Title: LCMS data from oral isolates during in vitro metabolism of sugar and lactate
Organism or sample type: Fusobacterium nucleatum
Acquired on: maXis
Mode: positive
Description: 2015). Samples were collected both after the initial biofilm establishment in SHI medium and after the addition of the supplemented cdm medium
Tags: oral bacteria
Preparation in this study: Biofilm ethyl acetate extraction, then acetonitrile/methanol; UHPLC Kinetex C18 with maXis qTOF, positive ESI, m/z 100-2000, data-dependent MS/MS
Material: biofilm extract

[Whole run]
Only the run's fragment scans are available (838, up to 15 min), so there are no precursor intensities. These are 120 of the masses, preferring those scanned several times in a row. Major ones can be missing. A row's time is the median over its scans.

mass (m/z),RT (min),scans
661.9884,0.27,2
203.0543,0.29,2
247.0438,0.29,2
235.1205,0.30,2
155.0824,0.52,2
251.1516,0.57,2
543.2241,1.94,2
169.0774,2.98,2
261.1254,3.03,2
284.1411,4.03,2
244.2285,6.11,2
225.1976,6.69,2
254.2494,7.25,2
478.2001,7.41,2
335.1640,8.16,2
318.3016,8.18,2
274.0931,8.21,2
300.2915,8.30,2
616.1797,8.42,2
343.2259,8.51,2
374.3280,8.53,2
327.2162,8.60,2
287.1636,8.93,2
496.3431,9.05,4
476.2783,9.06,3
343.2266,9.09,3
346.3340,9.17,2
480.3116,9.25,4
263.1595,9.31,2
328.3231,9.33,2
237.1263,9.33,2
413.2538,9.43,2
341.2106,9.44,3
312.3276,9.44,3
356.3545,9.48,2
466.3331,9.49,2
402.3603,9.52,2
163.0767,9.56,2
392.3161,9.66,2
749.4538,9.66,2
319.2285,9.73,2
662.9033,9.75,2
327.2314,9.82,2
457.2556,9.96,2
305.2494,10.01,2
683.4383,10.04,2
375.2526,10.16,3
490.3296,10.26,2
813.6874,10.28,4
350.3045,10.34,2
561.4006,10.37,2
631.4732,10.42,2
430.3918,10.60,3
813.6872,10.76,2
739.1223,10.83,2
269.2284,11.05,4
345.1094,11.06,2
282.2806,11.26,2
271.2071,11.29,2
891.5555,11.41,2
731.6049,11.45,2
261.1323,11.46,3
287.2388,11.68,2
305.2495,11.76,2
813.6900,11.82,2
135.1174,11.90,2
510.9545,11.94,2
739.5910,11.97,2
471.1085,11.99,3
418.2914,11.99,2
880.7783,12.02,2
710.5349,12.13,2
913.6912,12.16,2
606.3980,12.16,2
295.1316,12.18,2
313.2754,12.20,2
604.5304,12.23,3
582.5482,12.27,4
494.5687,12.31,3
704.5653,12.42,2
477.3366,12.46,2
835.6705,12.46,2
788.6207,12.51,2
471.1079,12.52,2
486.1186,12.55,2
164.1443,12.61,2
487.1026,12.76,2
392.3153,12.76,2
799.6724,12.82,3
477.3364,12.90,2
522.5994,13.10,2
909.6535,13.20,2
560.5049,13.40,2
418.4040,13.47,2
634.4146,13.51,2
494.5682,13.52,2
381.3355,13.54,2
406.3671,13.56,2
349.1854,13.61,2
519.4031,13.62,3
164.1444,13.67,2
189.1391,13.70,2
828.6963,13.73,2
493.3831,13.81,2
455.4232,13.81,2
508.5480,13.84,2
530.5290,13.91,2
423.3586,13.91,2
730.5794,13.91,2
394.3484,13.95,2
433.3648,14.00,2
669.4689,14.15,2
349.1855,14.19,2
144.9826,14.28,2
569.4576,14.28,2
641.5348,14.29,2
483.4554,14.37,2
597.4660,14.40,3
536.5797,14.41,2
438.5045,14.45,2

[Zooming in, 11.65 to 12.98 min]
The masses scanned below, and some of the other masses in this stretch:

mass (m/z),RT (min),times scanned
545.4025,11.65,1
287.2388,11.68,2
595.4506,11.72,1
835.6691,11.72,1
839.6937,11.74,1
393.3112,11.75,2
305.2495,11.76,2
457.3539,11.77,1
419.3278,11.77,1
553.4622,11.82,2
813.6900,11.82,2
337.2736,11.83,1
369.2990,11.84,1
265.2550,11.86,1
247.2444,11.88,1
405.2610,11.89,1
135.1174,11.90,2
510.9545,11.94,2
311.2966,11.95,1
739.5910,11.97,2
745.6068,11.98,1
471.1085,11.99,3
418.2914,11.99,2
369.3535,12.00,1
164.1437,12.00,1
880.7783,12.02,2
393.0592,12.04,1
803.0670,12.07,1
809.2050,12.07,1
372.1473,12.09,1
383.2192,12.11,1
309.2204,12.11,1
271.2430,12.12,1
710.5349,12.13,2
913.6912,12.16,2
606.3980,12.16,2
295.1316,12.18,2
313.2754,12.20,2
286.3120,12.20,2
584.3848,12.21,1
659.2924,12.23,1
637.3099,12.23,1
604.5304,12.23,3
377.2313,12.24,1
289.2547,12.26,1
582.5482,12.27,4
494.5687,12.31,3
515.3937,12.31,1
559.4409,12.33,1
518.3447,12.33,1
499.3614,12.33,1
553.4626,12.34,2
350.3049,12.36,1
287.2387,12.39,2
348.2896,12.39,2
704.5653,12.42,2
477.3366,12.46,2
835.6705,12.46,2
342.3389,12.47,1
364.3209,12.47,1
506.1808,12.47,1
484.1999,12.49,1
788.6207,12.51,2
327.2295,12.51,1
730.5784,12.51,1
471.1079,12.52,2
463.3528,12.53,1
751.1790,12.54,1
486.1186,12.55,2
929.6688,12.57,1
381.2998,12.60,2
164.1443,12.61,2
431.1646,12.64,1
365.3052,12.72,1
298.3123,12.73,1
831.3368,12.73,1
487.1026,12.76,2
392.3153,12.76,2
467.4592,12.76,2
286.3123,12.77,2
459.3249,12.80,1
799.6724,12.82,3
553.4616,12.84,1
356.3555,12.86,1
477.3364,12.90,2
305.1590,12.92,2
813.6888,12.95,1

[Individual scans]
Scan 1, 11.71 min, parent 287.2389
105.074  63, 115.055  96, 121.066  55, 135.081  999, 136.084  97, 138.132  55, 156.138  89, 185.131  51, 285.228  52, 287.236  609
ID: The ion is C20H31O+. A better scan would help confirm this. Confidence 0.92.
Fragment ions:
  115.055: C9H7+
  121.066: C8H9O+
  135.081: C9H11O+
  185.131: C14H17+
  287.236: C20H31O+ (precursor)

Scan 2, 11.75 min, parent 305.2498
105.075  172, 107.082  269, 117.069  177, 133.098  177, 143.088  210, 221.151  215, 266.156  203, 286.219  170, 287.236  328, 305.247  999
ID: The ion is C20H33O2+.

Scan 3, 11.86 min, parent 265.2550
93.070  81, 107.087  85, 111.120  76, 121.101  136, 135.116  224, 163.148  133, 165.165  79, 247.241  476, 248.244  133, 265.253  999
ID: The ion is C18H33O+. Confidence 0.98.
Fragment ions:
  93.070: C7H9+
  107.087: C8H11+
  121.101: C9H13+
  135.116: C10H15+
  163.148: C12H19+
  165.165: C12H21+
  247.241: C18H31+ loss of H2O
  265.253: C18H33O+ (precursor)

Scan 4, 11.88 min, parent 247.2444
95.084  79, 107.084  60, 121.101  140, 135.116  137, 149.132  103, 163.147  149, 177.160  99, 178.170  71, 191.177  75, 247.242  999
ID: The ion is C18H31+. Confidence 1.00.
Fragment ions:
  95.084: C7H11+
  107.084: C8H11+
  121.101: C9H13+
  135.116: C10H15+
  149.132: C11H17+ loss of C7H14
  163.147: C12H19+ loss of C6H12
  247.242: C18H31+ (precursor)

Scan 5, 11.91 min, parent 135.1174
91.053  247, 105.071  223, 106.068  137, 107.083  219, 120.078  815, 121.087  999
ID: Best ion formula, uncertain: C10H15+. A better scan would help confirm this. Much of the strong signal is not assigned to this ion.

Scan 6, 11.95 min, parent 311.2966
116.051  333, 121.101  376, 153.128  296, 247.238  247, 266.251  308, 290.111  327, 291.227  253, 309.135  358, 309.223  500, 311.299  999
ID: Best ion formula, uncertain: C20H39O2+. A better scan would help confirm this.

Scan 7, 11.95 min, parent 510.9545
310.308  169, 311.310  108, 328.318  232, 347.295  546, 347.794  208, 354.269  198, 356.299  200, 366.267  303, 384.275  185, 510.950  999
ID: No confident match or formula.

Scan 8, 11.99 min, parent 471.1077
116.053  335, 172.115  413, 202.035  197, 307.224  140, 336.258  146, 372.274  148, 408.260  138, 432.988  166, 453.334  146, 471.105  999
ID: Tentative formulas, best first: C19H23N2O10S+ 0.08.

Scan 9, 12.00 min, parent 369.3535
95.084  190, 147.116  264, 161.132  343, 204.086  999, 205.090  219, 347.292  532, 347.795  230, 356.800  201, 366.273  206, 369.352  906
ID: The ion is C27H45+. A better scan would help confirm this. Much of the strong signal is not assigned to this ion.

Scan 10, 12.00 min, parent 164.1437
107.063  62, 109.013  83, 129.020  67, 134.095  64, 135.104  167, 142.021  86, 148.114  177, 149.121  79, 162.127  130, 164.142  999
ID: C11H18N+; most likely C11H17N as [M+H]+. No structure assigned.

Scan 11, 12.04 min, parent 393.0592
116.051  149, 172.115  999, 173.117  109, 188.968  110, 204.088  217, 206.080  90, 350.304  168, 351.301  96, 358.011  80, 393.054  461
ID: No confident match or formula.

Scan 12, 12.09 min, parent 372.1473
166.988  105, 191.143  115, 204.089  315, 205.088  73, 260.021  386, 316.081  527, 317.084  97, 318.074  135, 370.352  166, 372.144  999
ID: Precursor loses C4H8 to 316.081.

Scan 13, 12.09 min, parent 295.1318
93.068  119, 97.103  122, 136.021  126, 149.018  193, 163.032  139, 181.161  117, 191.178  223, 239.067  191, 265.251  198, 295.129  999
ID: Precursor loses C4H8 to 239.067.

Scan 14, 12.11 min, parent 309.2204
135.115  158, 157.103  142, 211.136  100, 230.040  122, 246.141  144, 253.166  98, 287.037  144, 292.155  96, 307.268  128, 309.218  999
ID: The ion is C20H30NaO+. This ion alone may not settle the call.

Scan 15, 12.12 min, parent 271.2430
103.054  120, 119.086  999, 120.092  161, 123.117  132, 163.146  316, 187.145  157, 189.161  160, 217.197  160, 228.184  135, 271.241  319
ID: Best ion formula, uncertain: C20H31+. A better scan would help confirm this. Confidence 0.86.
Fragment ions:
  103.054: C8H7+
  119.086: C9H11+
  123.117: C9H15+
  163.146: C12H19+
  217.197: C16H25+ loss of C4H6
  271.241: C20H31+ (precursor)

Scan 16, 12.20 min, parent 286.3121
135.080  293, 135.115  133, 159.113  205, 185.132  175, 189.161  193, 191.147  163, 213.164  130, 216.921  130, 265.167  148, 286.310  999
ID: Best ion formula, uncertain: C18H40NO+. A better scan would help confirm this. Much of the strong signal is not assigned to this ion.

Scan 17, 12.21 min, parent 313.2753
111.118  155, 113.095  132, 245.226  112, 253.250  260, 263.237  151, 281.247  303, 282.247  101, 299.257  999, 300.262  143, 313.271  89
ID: C19H37O3+; most likely C19H36O3 as [M+H]+. No structure assigned. Confidence 0.85. Likely class: Fatty Acyls.
Fragment ions:
  111.118: C8H15+
  113.095: C7H13O+
  245.226: C18H29+
  253.250: C17H33O+ loss of C2H4O2
  263.237: C18H31O+
  281.247: C18H33O2+ loss of CH4O
  299.257: C18H35O3+ loss of CH2
  313.271: C19H37O3+ (precursor)

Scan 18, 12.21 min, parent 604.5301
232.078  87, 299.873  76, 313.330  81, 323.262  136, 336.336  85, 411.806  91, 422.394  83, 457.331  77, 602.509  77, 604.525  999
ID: The ion is C36H71NNaO4+. This ion alone may not settle the call.

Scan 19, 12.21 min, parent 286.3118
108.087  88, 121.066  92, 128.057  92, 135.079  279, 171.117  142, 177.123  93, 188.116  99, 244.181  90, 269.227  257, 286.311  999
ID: Best ion formula, uncertain: C18H40NO+. A better scan would help confirm this.

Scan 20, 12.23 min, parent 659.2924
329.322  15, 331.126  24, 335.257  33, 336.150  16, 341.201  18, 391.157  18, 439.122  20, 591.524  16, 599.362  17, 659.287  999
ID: Best ion formula, uncertain: C33H50NaO8P2+. This ion alone may not settle the call.

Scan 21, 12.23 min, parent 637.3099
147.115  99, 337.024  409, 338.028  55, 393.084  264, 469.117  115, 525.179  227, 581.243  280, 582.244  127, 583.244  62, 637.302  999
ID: Best ion formula, uncertain: C33H51O8P2+. Confidence 0.58.
Structure candidates for C33H50O8P2 [M+H]+, most likely first:
  CC(C)(C)c1ccc(OP2(=O)OCC3(CO2)COP(=O)(Oc2ccc(C(C)(C)C)cc2C(C)(C)C)OC3)c(C(C)(C)C)c1 (0.47)
  other (0.53)
Fragment ions:
  147.115: C11H15+
  393.084: C15H23O8P2+
  469.117: C21H27O8P2+
  525.179: C25H35O8P2+
  581.243: C29H43O8P2+ loss of C4H8
  637.302: C33H51O8P2+ (precursor)

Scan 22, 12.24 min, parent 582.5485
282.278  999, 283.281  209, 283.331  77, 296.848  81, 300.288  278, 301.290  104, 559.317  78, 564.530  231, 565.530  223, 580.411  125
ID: Probably Cer 36:1;O3, C36H71NO4, as [M+H]+. Confidence 0.75.
Fragment ions:
  282.278: C18H36NO+
  300.288: C18H38NO2+
  564.530: C36H70NO3+ loss of H2O

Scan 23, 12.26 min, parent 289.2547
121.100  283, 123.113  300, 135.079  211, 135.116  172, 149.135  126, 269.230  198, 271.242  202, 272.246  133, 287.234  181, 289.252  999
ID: The ion is C20H33O+.

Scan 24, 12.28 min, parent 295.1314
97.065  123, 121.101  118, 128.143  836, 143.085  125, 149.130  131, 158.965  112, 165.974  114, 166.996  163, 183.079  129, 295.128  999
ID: Small ions: 128.143 C8H18N+, 121.101 C9H13+.

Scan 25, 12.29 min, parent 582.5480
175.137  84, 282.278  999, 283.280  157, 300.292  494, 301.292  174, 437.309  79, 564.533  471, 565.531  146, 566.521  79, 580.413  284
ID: Probably Cer 36:1;O3, C36H71NO4, as [M+H]+. Confidence 0.75.
Fragment ions:
  282.278: C18H36NO+
  300.292: C18H38NO2+
  301.292: C22H37+
  564.533: C36H70NO3+ loss of H2O

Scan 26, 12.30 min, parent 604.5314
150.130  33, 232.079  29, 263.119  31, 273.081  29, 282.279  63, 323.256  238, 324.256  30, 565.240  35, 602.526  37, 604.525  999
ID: Elutes with scan 22, and together they fit one molecule, C36H71NO4, as [M+H]+ there and [M+Na]+ here. That would make the ion C36H71NNaO4+.

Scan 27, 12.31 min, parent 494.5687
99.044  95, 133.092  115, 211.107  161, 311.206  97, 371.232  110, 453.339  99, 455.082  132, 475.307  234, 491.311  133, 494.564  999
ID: Best ion formula, uncertain: C34H72N+. A better scan would help confirm this.

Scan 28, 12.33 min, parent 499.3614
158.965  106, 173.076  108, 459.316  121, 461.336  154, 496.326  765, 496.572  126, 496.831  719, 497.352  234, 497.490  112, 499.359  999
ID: No annotation.

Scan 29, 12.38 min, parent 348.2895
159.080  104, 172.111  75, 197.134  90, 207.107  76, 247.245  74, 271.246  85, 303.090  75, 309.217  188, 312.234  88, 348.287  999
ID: Best ion formula, uncertain: C20H39NNaO2+. This ion alone may not settle the call.

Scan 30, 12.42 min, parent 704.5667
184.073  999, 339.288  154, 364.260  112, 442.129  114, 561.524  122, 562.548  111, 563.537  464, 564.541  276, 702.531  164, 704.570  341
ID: A weak lead: PC O-31:1, C39H78NO7P, [M+H]+. A better scan would help confirm this. Confidence 0.69.
Fragment ions:
  184.073: C5H15NO4P+
  339.288: C21H39O3+
  561.524: C37H69O3+
  563.537: C37H71O3+

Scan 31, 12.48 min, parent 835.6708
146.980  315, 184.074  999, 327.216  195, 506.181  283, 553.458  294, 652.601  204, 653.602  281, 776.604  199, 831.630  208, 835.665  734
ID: Probably SM 44:4;O3, C49H93N2O7P, as [M+H-H2O]+. Confidence 0.70.

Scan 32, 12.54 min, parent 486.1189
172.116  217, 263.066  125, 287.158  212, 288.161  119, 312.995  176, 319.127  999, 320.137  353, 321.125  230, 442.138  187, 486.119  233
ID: Tentative formulas, best first: C19H24N3O10S+ 0.11.

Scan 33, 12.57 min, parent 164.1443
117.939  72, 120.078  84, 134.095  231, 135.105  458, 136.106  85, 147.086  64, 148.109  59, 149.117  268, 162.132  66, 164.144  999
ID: The ion is C11H18N+. A better scan would help confirm this.

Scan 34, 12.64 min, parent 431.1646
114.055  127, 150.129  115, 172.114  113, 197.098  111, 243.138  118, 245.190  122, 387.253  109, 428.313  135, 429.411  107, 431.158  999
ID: Best ion formula, uncertain: C18H36KN2OS3+. This ion alone may not settle the call.

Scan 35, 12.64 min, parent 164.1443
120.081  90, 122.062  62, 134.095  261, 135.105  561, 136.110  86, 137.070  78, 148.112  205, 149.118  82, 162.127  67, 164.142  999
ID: C11H18N+; most likely C11H17N as [M+H]+. No structure assigned. Confidence 0.95.
Fragment ions:
  120.081: C8H10N+ loss of C3H8
  134.095: C9H12N+ loss of C2H6
  148.112: C10H14N+ loss of CH4
  164.142: C11H18N+ (precursor)

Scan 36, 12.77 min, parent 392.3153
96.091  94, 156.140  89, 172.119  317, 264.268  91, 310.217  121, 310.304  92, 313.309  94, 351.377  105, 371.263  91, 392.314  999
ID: Small ions: 156.140 C9H18NO+.

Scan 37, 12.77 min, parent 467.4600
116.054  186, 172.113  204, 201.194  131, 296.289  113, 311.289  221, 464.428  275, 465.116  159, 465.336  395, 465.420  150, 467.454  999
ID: No confident match or formula.

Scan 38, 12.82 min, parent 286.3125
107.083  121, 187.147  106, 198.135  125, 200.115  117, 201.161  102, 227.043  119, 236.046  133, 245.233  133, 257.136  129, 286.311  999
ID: Best ion formula, uncertain: C18H40NO+. A better scan would help confirm this.

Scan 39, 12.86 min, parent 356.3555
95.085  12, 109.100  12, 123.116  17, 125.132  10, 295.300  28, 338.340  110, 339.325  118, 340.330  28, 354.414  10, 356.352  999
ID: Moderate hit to Arachidoyl Ethanolamide, CCCCCCCCCCCCCCCCCCCC(=O)NCCO; C22H45NO2 as [M+H]+. The formula is firmer than the structure. Branching and double-bond position are not determined by this spectrum.
Fragment ions:
  95.085: C7H11+
  109.100: C8H13+
  295.300: C20H39O+ loss of C2H7NO
  338.340: C22H44NO+ loss of H2O
  339.325: C22H43O2+ loss of NH3
  356.352: C22H46NO2+ (precursor)

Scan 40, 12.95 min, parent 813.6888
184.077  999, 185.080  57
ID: [M+H]+ of SM 42:2;O2, C47H93N2O6P. Confidence 0.95.
Fragment ions:
  184.077: C12H10NO+

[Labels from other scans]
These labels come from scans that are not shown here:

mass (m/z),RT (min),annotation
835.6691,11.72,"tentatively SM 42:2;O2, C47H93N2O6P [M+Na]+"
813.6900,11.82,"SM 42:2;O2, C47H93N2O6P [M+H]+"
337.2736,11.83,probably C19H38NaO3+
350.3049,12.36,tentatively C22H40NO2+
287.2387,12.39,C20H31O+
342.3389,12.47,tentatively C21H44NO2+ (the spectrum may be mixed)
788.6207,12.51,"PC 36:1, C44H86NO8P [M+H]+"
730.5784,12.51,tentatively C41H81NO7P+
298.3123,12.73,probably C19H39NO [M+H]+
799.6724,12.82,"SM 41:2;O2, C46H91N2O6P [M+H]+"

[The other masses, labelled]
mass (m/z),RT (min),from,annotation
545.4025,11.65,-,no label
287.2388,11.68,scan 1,probably C20H31O+
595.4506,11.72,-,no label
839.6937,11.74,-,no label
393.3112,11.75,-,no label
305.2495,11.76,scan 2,probably C20H33O2+
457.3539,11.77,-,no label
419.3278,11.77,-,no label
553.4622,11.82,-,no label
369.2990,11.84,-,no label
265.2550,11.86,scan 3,C18H33O+
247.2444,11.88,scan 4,C18H31+
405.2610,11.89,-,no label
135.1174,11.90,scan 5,tentatively C10H15+ (the spectrum may be mixed)
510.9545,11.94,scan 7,no label
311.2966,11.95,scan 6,tentatively C20H39O2+
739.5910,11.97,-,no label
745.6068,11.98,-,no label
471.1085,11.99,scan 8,no label
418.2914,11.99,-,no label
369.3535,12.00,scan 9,probably C27H45+ (the spectrum may be mixed)
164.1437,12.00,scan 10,probably C11H17N [M+H]+
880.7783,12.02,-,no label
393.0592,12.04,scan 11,no label
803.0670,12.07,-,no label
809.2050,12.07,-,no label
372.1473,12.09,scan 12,no label
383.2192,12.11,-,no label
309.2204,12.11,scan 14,probably C20H30NaO+
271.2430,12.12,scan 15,tentatively C20H31+
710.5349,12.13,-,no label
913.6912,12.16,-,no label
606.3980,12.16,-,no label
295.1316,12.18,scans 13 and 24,no label
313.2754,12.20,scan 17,probably C19H36O3 [M+H]+
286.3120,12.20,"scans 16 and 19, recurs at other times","tentatively C18H40NO+ (the spectrum may be mixed) (perhaps background, or a peak's tail)"
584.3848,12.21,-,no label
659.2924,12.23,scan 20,tentatively C33H50NaO8P2+
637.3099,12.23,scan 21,tentatively C33H51O8P2+
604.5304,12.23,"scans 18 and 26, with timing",probably [M+Na]+ of the molecule that gives 582.5482 (likely Cer 36:1;O3)
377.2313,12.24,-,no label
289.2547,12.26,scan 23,probably C20H33O+
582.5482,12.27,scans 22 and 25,"likely Cer 36:1;O3, C36H71NO4 [M+H]+"
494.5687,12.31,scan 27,tentatively C34H72N+
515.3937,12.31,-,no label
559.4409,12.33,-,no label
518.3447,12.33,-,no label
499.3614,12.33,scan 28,no label
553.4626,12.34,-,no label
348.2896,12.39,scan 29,tentatively C20H39NNaO2+
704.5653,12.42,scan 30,"tentatively PC O-31:1, C39H78NO7P [M+H]+"
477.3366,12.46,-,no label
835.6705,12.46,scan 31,"likely SM 44:4;O3, C49H93N2O7P [M+H-H2O]+"
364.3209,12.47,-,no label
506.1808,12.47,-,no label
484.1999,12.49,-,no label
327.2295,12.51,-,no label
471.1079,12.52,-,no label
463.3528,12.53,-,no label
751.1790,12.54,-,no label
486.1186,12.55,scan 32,no label
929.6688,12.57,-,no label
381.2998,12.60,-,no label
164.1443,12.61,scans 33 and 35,probably C11H17N [M+H]+
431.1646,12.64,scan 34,tentatively C18H36KN2OS3+
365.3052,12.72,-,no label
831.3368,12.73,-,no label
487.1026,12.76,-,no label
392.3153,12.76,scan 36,no label
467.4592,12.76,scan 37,no label
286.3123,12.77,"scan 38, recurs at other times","tentatively C18H40NO+ (perhaps background, or a peak's tail)"
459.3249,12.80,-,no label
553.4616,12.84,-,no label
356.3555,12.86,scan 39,"tentatively Arachidoyl Ethanolamide or an isomer, C22H45NO2 [M+H]+"
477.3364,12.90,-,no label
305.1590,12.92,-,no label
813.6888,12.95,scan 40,"SM 42:2;O2, C47H93N2O6P [M+H]+"

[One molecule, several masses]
- At 12.27 min, 2 masses probably come from one molecule, likely Cer 36:1;O3 (C36H71NO4): 582.5482 [M+H]+ and 604.5304 [M+Na]+.